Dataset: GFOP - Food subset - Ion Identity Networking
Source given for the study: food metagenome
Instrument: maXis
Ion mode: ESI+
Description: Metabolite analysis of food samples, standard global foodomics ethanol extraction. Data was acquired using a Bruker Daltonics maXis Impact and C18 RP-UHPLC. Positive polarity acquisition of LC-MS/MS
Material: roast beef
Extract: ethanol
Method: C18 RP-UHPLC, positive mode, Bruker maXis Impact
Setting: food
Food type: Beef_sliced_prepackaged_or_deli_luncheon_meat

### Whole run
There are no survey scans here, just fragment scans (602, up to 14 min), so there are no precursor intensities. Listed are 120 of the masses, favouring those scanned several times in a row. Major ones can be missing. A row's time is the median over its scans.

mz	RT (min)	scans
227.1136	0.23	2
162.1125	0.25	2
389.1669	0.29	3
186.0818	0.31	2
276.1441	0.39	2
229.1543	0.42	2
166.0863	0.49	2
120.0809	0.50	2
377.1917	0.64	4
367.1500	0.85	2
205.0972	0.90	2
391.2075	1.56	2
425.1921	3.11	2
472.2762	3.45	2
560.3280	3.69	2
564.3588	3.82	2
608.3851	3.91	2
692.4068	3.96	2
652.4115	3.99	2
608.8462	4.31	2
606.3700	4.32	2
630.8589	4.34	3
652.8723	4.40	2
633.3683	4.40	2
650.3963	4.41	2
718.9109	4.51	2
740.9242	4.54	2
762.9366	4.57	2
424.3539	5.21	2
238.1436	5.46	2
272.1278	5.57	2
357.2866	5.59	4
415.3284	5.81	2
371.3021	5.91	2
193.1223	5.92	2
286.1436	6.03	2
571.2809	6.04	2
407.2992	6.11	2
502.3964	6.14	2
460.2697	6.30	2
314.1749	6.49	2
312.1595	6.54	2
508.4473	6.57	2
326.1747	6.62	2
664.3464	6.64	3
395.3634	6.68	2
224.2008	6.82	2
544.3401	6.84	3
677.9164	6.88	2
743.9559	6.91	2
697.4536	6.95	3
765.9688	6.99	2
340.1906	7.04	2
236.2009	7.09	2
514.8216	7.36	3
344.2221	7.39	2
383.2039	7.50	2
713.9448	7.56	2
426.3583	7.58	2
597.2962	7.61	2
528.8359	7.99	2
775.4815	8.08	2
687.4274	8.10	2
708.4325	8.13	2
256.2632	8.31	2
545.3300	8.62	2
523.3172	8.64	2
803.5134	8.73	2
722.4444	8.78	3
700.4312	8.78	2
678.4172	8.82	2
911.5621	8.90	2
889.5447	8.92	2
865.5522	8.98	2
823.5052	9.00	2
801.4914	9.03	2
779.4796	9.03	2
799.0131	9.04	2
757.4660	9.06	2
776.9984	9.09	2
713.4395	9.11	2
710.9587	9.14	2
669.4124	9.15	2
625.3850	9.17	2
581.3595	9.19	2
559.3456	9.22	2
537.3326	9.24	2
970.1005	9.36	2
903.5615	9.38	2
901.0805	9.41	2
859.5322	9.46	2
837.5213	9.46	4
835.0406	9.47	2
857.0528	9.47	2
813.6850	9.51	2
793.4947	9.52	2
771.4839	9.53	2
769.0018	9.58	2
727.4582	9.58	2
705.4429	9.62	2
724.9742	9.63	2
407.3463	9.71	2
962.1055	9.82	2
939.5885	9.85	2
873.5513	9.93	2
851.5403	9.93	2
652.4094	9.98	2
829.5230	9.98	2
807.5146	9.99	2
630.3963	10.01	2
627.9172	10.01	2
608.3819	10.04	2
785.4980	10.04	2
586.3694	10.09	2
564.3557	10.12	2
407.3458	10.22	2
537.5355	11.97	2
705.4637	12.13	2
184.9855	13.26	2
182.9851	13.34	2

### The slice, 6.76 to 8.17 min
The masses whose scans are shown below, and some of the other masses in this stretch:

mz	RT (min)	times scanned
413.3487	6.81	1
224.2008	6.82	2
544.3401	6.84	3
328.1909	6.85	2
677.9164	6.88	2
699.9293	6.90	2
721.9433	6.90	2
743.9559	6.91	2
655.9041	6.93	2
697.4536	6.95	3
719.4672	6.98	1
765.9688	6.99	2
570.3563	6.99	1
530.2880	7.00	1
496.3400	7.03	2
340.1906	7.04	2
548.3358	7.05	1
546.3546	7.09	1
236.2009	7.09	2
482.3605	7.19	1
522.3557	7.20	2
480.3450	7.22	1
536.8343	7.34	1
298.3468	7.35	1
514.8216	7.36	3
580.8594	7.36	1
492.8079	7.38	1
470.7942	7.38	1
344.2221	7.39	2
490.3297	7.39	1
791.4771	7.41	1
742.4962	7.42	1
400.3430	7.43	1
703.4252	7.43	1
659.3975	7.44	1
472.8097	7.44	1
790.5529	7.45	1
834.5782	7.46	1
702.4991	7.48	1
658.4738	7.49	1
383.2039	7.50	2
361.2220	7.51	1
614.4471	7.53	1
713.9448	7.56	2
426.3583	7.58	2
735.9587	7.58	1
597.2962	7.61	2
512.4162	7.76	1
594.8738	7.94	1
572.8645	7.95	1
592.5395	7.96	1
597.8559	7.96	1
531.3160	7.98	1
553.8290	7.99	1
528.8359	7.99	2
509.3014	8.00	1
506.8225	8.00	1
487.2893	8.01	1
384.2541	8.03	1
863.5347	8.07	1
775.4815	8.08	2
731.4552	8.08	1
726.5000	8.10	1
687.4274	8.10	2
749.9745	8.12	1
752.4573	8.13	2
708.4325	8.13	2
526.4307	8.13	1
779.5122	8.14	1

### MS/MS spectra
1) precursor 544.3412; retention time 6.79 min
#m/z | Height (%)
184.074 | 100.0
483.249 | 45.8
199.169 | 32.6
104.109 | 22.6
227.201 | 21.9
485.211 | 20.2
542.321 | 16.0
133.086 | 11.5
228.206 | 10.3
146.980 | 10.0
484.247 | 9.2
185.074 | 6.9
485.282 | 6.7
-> Tentatively the lipid LPC 20:4 (C28H50NO7P, [M+H]+).
Fragment ions: 184.074: C5H15NO4P+ | 199.169: C12H23O2+ | 227.201: C14H27O2+

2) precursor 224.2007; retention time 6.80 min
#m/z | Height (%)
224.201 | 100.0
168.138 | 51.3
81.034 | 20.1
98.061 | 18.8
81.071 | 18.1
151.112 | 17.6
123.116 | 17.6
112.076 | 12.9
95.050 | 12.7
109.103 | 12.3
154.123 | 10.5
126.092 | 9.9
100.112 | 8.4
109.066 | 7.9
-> Precursor loses C4H8 to 168.138. Fragments with one fitting formula: 168.138 C10H18NO+, 154.123 C9H16NO+, 151.112 C10H15O+, 112.076 C6H10NO+, 100.112 C6H14N+. No confident formula. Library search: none.

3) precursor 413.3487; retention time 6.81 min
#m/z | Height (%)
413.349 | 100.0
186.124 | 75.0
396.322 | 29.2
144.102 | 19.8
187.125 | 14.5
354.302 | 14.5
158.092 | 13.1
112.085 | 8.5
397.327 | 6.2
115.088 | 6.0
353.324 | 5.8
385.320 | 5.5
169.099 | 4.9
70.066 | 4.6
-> Likely C16:0 N-Acyl Arginine, CCCCCCCCCCCCCCCC(=O)NC(CCCN=C(N)N)C(=O)O or a close isomer (C22H44N4O3, [M+H]+). Class: Carboxylic acids and derivatives. This scan alone may not settle the call.
Possible structures for C22H44N4O3 [M+H]+ (probability): C16:0 N-Acyl Arginine, CCCCCCCCCCCCCCCC(=O)NC(CCCN=C(N)N)C(=O)O (0.34) | something else (0.66)
Fragment ions: 70.066: C4H8N+ | 144.102: C7H14NO2+ | 186.124: C8H16N3O2+ | 354.302: C21H40NO3+ | 396.322: C22H42N3O3+ | 413.349: precursor

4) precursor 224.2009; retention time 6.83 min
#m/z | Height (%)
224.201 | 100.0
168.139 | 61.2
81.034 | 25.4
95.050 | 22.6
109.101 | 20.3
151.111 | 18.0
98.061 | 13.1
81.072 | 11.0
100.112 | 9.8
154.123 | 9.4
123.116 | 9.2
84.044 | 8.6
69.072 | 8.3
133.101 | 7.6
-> Likely the lipid FA 10:2 amide of isobutylamine (C14H25NO, [M+H]+).
Fragment ions: 81.034: C5H5O+ | 84.044: C4H6NO+ | 95.050: C6H7O+ | 98.061: C5H8NO+ | 100.112: C6H14N+ | 109.101: C8H13+ | 151.111: C10H15O+ | 154.123: C9H16NO+ | 168.139: C10H18NO+ | 224.201: precursor

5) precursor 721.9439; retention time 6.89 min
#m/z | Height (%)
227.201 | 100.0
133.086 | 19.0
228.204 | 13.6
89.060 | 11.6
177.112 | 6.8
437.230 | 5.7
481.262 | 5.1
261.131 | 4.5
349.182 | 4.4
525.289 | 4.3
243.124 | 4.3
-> Fragments with one fitting formula: 89.060 C4H9O2+. No confident formula. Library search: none.

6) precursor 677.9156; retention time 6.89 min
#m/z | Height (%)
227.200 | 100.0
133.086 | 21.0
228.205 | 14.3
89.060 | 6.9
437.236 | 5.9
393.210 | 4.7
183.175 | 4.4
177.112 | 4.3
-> Fragments with one fitting formula: 89.060 C4H9O2+. No confident formula. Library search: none.

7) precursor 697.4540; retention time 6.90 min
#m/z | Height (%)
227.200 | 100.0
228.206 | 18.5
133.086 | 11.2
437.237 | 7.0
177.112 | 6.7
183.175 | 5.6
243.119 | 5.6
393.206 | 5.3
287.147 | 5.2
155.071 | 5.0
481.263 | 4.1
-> Fragments with one fitting formula: 155.071 C8H11O3+. No confident formula. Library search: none.

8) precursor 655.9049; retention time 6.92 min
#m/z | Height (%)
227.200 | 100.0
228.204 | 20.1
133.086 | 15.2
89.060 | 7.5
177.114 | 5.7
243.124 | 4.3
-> Fragments with one fitting formula: 89.060 C4H9O2+. No confident formula. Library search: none.

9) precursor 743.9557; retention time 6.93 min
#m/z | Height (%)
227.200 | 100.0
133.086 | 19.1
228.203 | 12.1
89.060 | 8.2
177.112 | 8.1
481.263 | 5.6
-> Fragments with one fitting formula: 89.060 C4H9O2+. No confident formula. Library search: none.

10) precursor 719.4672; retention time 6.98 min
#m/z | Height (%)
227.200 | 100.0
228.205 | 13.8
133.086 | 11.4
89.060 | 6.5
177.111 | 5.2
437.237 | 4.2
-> Fragments with one fitting formula: 89.060 C4H9O2+. No confident formula. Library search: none.

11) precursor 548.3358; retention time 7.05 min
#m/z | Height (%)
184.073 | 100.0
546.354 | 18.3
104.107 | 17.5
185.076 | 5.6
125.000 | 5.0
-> Ion formula probably C27H51NO8P+.
Fragment ions: 104.107: C5H14NO+ | 125.000: C2H6O4P+ | 184.073: C5H15NO4P+

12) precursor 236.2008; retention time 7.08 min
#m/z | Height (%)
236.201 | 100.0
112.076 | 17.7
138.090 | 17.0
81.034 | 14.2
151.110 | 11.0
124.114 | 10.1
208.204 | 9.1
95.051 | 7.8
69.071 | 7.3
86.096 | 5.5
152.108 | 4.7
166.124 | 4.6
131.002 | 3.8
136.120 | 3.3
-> Ion formula probably C15H26NO+. This spectrum alone may not be enough to confirm it.

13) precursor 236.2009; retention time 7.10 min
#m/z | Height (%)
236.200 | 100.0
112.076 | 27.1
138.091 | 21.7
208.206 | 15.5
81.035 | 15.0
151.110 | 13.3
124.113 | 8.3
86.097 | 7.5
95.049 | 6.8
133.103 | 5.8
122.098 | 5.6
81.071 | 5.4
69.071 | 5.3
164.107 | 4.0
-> Likely the lipid FA 10:2 amide of piperidine (C15H25NO, [M+H]+).
Fragment ions: 69.071: C5H9+ | 81.071: C6H9+ | 86.097: C5H12N+ | 95.049: C6H7O+ | 112.076: C6H10NO+ | 124.113: C8H14N+ | 138.091: C8H12NO+ | 164.107: C10H14NO+ | 208.206: C14H26N+ | 236.200: precursor

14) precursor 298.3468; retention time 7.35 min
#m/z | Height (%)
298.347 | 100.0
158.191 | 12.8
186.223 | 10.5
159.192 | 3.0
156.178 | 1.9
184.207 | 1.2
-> Ion formula probably C20H44N+. This spectrum alone may not be enough to confirm it.
Fragment ions: 158.191: C10H24N+ | 186.223: C12H28N+ | 298.347: precursor

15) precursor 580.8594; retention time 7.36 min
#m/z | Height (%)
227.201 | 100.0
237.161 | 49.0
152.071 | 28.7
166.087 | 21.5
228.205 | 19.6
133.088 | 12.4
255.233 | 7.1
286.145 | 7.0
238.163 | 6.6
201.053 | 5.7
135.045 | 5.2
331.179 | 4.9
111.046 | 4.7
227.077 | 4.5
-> Fragments with one fitting formula: 166.087 C9H12NO2+, 152.071 C8H10NO2+. No confident formula. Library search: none.

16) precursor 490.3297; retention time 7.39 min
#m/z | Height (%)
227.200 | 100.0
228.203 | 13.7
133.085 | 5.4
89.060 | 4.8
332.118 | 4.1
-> Ion formula probably C25H49NO6P+. This spectrum alone may not be enough to confirm it.
Fragment ions: 227.200: C14H27O2+

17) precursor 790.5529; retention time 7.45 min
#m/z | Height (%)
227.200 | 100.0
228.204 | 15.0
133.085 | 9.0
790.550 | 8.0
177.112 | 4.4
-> Likely CCCCCCCCCCCC(=O)OCCOCCOCCOCCOCCOCCOCCOCCOCCOCCOCCOCCOCCO or a close isomer (C38H76O15, [M+NH4]+). Class: Fatty Acyls.
Fragment ions: 177.112: C8H17O4+ | 227.200: C14H27O2+ | 790.550: precursor

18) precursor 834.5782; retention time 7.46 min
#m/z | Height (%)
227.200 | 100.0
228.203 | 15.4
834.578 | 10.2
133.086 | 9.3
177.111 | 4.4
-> Likely CCCCCCCCCCCC(=O)OCCOCCOCCOCCOCCOCCOCCOCCOCCOCCOCCOCCOCCOCCO or a close isomer (C40H80O16, [M+NH4]+). Class: Fatty Acyls.
Fragment ions: 177.111: C8H17O4+ | 227.200: C14H27O2+ | 834.578: precursor

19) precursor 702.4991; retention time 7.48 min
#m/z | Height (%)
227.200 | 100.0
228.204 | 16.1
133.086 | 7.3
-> Likely CCCCCCCCCCCC(=O)OCCOCCOCCOCCOCCOCCOCCOCCOCCOCCOCCO or a close isomer (C34H68O13, [M+NH4]+). Class: Fatty Acyls.
Fragment ions: 227.200: C14H27O2+

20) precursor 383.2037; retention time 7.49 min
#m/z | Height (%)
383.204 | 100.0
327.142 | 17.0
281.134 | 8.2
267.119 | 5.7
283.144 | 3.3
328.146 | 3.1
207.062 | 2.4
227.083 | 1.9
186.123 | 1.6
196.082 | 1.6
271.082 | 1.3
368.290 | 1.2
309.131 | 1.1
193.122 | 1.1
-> The ion is C18H32NaO7+. This ion alone may not settle the call.

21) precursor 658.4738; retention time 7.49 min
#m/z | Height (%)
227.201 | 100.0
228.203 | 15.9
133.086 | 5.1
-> Likely CCCCCCCCCCCC(=O)OCCOCCOCCOCCOCCOCCOCCOCCOCCOCCO or a close isomer (C32H64O12, [M+NH4]+). Class: Fatty Acyls.
Fragment ions: 227.201: C14H27O2+

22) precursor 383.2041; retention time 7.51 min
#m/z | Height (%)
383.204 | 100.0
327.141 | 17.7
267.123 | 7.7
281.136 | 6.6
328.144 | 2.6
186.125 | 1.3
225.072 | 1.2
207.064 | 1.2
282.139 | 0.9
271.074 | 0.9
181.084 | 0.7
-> [M+Na]+ of C18H32O7, probably Tributyl citrate, CCCCOC(=O)CC(O)(CC(=O)OCCCC)C(=O)OCCCC. Class: Carboxylic acids and derivatives. This ion alone may not settle the call.
Fragment ions: 181.084: C8H14NaO3+ | 281.136: C13H22NaO5+ | 327.141: C14H24NaO7+ | 383.204: precursor

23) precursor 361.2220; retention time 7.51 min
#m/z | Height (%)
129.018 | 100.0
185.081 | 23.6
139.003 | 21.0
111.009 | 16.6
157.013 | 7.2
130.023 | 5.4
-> Comes out with scan 22, and the two masses fit one molecule, C18H32O7, as [M+Na]+ there and [M+H]+ here. Level 2: Tributyl citrate | C18H32O7 | [M+H]+ | CCCCOC(=O)CC(O)(CC(=O)OCCCC)C(=O)OCCCC. Belongs to Organic acids and derivatives > Carboxylic acids and derivatives.
Fragment ions: 129.018: C5H5O4+ | 157.013: C6H5O5+ | 185.081: C9H13O4+

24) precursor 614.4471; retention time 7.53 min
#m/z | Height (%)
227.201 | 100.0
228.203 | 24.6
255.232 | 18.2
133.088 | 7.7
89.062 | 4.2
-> Tentatively CCCCCCCCCCCC(=O)OCCOCCOCCOCCOCCOCCOCCOCCOCCO or a related isomer (C30H60O11, [M+NH4]+). Class: Fatty Acyls.
Fragment ions: 227.201: C14H27O2+ | 255.232: C16H31O2+

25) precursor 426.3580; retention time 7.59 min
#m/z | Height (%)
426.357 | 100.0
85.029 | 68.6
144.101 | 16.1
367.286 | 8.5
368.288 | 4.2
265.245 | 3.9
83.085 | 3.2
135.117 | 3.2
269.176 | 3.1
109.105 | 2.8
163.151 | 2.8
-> The ion is C25H48NO4+. Class: Fatty Acyls. This scan alone may not settle the call.
Fragment ions: 83.085: C6H11+ | 85.029: C4H5O2+ | 135.117: C10H15+ | 144.101: C7H14NO2+ | 269.176: C15H25O4+ | 367.286: C22H39O4+ | 426.357: precursor

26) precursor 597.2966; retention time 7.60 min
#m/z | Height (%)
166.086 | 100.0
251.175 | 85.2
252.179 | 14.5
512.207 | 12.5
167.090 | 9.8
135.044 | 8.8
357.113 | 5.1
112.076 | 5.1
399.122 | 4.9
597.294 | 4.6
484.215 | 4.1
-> Ion C36H41N2O6+, likely [M+H]+ of C36H40N2O6; structure open. Class: Benzodioxoles.
Fragment ions: 112.076: C6H10NO+ | 135.044: C8H7O2+ | 166.086: C9H12NO2+ | 251.175: C14H23N2O2+ | 357.113: C23H17O4+ | 399.122: C25H19O5+ | 512.207: C31H30NO6+ | 597.294: precursor

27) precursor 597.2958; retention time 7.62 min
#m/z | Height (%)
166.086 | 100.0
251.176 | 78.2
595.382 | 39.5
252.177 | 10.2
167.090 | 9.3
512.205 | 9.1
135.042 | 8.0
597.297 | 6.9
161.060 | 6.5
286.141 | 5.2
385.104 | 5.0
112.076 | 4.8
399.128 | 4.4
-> Ion C36H41N2O6+, likely [M+H]+ of C36H40N2O6; structure open. Class: Benzodioxoles.
Fragment ions: 112.076: C6H10NO+ | 161.060: C10H9O2+ | 166.086: C9H12NO2+ | 251.176: C14H23N2O2+ | 512.205: C31H30NO6+ | 597.297: precursor

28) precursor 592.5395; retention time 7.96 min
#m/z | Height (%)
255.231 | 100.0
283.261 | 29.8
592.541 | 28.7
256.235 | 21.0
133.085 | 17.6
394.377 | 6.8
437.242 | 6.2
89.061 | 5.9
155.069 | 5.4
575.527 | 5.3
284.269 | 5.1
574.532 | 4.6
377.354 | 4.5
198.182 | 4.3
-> Candidate ion formulas, none certain: C36H70N3O3+ 0.09. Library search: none.

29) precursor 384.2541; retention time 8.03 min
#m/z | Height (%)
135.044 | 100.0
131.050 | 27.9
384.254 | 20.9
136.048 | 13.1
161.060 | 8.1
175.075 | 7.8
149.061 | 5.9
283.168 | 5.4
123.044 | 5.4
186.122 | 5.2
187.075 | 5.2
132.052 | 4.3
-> [M+H]+, C24H33NO3, CC(C)CNC(=O)C=CC=CCCCCCCC=Cc1ccc2c(c1)OCO2, guineensine [level 2] The spectrum does not place double bonds or branches. (Organoheterocyclic compounds / Benzodioxoles).
Fragment ions: 123.044: C7H7O2+ | 131.050: C9H7O+ | 135.044: C8H7O2+ | 161.060: C10H9O2+ | 175.075: C11H11O2+ | 187.075: C12H11O2+ | 384.254: precursor

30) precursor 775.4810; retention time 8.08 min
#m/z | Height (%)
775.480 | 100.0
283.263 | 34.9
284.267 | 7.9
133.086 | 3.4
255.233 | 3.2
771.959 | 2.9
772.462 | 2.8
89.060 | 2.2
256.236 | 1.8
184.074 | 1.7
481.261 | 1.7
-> Fragments with one fitting formula: 89.060 C4H9O2+. No confident formula. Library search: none.

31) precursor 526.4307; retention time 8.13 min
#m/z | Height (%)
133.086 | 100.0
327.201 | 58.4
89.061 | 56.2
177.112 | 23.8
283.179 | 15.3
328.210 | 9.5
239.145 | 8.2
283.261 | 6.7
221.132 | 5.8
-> Ion C27H60NO8+, likely [M+NH4]+ of C27H56O8; structure open. Class: Organooxygen compounds.
Possible structures for C27H56O8 [M+NH4]+ (probability): CCCCCCCCCCCCCOCCOCCOCCOCCOCCOCCOCCO (0.19) | CCCCCCCCCCCC(C)OCCOCCOCCOCCOCCOCCOCCO (in silico) (0.10) | something else (0.71)
Fragment ions: 327.201: C14H31O8+

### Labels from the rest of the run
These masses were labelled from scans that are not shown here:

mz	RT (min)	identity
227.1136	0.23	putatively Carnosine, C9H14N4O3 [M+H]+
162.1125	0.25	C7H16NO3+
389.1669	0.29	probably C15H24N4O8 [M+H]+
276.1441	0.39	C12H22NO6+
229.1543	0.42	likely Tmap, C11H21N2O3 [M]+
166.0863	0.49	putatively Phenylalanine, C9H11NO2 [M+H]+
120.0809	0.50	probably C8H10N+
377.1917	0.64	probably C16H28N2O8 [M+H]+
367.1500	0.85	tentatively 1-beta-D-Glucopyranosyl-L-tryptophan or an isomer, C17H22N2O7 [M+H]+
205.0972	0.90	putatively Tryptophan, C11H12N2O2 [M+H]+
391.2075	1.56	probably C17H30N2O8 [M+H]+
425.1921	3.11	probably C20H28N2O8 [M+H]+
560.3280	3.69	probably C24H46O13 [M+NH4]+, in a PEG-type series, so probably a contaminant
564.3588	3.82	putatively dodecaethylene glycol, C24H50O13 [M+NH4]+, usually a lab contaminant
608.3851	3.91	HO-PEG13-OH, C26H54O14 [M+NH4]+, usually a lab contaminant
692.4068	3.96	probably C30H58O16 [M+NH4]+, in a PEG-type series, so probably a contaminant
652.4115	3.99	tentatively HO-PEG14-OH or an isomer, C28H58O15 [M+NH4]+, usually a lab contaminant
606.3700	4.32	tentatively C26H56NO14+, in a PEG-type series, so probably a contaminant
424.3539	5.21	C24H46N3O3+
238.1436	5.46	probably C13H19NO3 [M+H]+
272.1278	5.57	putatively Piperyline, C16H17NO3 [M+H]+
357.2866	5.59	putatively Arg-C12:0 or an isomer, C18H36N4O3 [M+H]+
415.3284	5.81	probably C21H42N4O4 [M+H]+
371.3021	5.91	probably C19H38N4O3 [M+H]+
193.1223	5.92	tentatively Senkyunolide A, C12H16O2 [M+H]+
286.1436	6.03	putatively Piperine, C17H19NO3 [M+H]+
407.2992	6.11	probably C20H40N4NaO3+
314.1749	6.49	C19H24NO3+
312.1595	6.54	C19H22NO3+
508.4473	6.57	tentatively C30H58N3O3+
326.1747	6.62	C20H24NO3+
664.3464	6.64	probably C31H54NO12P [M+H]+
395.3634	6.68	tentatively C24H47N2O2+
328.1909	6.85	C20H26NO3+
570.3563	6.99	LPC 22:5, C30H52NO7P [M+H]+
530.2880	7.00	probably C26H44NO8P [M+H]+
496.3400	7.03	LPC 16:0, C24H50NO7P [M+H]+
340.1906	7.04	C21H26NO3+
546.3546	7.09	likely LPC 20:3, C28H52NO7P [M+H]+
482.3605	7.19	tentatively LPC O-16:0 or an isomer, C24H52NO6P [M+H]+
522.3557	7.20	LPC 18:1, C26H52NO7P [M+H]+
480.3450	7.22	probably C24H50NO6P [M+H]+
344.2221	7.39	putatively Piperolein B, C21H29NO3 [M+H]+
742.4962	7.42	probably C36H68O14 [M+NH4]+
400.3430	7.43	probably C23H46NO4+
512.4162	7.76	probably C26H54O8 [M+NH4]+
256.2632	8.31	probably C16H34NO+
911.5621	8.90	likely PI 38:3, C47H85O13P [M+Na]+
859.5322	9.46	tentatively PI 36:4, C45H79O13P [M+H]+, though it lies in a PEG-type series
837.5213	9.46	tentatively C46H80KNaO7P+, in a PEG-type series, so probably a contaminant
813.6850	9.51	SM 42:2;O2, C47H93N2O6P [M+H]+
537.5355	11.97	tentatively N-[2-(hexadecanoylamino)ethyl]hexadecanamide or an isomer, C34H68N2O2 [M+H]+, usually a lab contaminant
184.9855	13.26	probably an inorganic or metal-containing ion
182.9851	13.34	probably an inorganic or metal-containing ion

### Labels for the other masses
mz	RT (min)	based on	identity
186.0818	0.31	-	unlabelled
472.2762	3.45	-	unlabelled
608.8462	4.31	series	likely an ethoxylated polymer, in a series with steps of C2H4O
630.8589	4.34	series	likely an ethoxylated polymer, in a series with steps of C2H4O
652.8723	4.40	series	likely an ethoxylated polymer, in a series with steps of C2H4O
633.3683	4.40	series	likely an ethoxylated polymer, in a series with steps of C2H4O
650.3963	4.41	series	likely an ethoxylated polymer, in a series with steps of C2H4O
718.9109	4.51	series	likely an ethoxylated polymer, in a series with steps of C2H4O
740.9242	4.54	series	likely an ethoxylated polymer, in a series with steps of C2H4O
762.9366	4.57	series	likely an ethoxylated polymer, in a series with steps of C2H4O
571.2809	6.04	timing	probably [2M+H]+ of the molecule that gives 286.1436 (putatively Piperine)
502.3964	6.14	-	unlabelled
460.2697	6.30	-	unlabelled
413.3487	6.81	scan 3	likely C16:0 N-Acyl Arginine or an isomer, C22H44N4O3 [M+H]+
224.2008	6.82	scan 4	likely FA 10:2 amide of isobutylamine, C14H25NO [M+H]+
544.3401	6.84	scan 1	tentatively LPC 20:4, C28H50NO7P [M+H]+
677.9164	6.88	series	likely an ethoxylated polymer, in a series with steps of C2H4O
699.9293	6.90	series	likely an ethoxylated polymer, in a series with steps of C2H4O
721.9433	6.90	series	likely an ethoxylated polymer, in a series with steps of C2H4O
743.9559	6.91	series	likely an ethoxylated polymer, in a series with steps of C2H4O
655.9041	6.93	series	likely an ethoxylated polymer, in a series with steps of C2H4O
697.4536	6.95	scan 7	unlabelled
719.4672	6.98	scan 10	unlabelled
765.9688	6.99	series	likely an ethoxylated polymer, in a series with steps of C2H4O
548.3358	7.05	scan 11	tentatively C27H51NO8P+
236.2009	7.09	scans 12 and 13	likely FA 10:2 amide of piperidine, C15H25NO [M+H]+
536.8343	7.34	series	likely an ethoxylated polymer, in a series with steps of C2H4O
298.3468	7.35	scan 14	tentatively C20H44N+
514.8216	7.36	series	likely an ethoxylated polymer, in a series with steps of C2H4O
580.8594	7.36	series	likely an ethoxylated polymer, in a series with steps of C2H4O
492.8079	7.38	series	likely an ethoxylated polymer, in a series with steps of C2H4O
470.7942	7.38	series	likely an ethoxylated polymer, in a series with steps of C2H4O
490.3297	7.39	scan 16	tentatively C25H49NO6P+
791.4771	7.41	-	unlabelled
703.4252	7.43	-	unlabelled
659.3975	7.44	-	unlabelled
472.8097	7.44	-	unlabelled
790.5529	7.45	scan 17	likely CCCCCCCCCCCC(=O)OCCOCCOCCOCCOCCOCCOCCOCCOCCOCCOCCOCCOCCO or an isomer, C38H76O15 [M+NH4]+, usually a lab contaminant
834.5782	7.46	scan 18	likely CCCCCCCCCCCC(=O)OCCOCCOCCOCCOCCOCCOCCOCCOCCOCCOCCOCCOCCOCCO or an isomer, C40H80O16 [M+NH4]+, usually a lab contaminant
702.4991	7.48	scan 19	likely CCCCCCCCCCCC(=O)OCCOCCOCCOCCOCCOCCOCCOCCOCCOCCOCCO or an isomer, C34H68O13 [M+NH4]+, usually a lab contaminant
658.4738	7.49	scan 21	likely CCCCCCCCCCCC(=O)OCCOCCOCCOCCOCCOCCOCCOCCOCCOCCO or an isomer, C32H64O12 [M+NH4]+, usually a lab contaminant
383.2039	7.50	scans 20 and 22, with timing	probably [M+Na]+ of the molecule that gives 361.2220 (putatively Tributyl citrate), usually a lab contaminant
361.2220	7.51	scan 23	putatively Tributyl citrate, C18H32O7 [M+H]+, usually a lab contaminant
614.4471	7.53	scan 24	tentatively CCCCCCCCCCCC(=O)OCCOCCOCCOCCOCCOCCOCCOCCOCCO or an isomer, C30H60O11 [M+NH4]+, usually a lab contaminant
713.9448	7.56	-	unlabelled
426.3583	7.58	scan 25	probably C25H48NO4+
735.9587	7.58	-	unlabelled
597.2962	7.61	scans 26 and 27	probably C36H40N2O6 [M+H]+
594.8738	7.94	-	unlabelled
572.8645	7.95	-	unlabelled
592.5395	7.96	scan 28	unlabelled
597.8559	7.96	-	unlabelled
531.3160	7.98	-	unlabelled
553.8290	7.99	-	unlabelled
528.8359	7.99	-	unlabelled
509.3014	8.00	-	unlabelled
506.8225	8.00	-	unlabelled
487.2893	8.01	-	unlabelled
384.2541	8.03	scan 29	putatively guineensine or an isomer, C24H33NO3 [M+H]+
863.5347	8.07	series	likely an ethoxylated polymer, in a series with steps of C2H4O
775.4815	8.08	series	likely an ethoxylated polymer, in a series with steps of C2H4O
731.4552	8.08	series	likely an ethoxylated polymer, in a series with steps of C2H4O
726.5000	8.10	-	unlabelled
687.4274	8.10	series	likely an ethoxylated polymer, in a series with steps of C2H4O
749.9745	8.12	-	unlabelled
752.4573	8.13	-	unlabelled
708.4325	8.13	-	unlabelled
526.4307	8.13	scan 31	probably C27H56O8 [M+NH4]+
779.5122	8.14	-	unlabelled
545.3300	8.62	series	likely an ethoxylated polymer, in a series with steps of C2H4O
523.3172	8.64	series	likely an ethoxylated polymer, in a series with steps of C2H4O
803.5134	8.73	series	likely an ethoxylated polymer, in a series with steps of C2H4O
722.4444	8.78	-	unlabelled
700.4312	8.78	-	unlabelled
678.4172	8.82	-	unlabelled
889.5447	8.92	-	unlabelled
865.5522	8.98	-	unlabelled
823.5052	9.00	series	likely an ethoxylated polymer, in a series with steps of C2H4O
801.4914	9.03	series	likely an ethoxylated polymer, in a series with steps of C2H4O
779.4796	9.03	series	likely an ethoxylated polymer, in a series with steps of C2H4O
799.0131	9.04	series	likely an ethoxylated polymer, in a series with steps of C2H4O
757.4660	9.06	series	likely an ethoxylated polymer, in a series with steps of C2H4O
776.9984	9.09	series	likely an ethoxylated polymer, in a series with steps of C2H4O
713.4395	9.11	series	likely an ethoxylated polymer, in a series with steps of C2H4O
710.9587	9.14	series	likely an ethoxylated polymer, in a series with steps of C2H4O
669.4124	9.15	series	likely an ethoxylated polymer, in a series with steps of C2H4O
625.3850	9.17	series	likely an ethoxylated polymer, in a series with steps of C2H4O
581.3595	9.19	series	likely an ethoxylated polymer, in a series with steps of C2H4O
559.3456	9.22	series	likely an ethoxylated polymer, in a series with steps of C2H4O
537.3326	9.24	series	likely an ethoxylated polymer, in a series with steps of C2H4O
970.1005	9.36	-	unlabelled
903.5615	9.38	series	likely an ethoxylated polymer, in a series with steps of C2H4O
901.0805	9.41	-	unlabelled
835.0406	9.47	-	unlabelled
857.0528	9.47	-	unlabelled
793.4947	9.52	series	likely an ethoxylated polymer, in a series with steps of C2H4O
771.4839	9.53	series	likely an ethoxylated polymer, in a series with steps of C2H4O
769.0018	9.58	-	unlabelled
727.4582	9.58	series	likely an ethoxylated polymer, in a series with steps of C2H4O
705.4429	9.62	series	likely an ethoxylated polymer, in a series with steps of C2H4O
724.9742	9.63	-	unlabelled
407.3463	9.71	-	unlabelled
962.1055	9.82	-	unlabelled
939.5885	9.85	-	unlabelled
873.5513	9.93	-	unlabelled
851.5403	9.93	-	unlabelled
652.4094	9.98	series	likely an ethoxylated polymer, in a series with steps of C2H4O
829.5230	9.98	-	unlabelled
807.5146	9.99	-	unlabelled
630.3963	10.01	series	likely an ethoxylated polymer, in a series with steps of C2H4O
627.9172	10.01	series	likely an ethoxylated polymer, in a series with steps of C2H4O
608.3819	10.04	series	likely an ethoxylated polymer, in a series with steps of C2H4O
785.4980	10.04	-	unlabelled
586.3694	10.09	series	likely an ethoxylated polymer, in a series with steps of C2H4O
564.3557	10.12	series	likely an ethoxylated polymer, in a series with steps of C2H4O
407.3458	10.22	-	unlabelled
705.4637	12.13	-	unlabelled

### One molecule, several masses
- At 6.03 min, 2 masses probably come from one molecule, putatively Piperine (C17H19NO3): 286.1436 [M+H]+ and 571.2809 [2M+H]+.
- At 7.51 min, 2 masses probably come from one molecule, putatively Tributyl citrate (C18H32O7), usually a lab contaminant: 361.2220 [M+H]+ and 383.2039 [M+Na]+.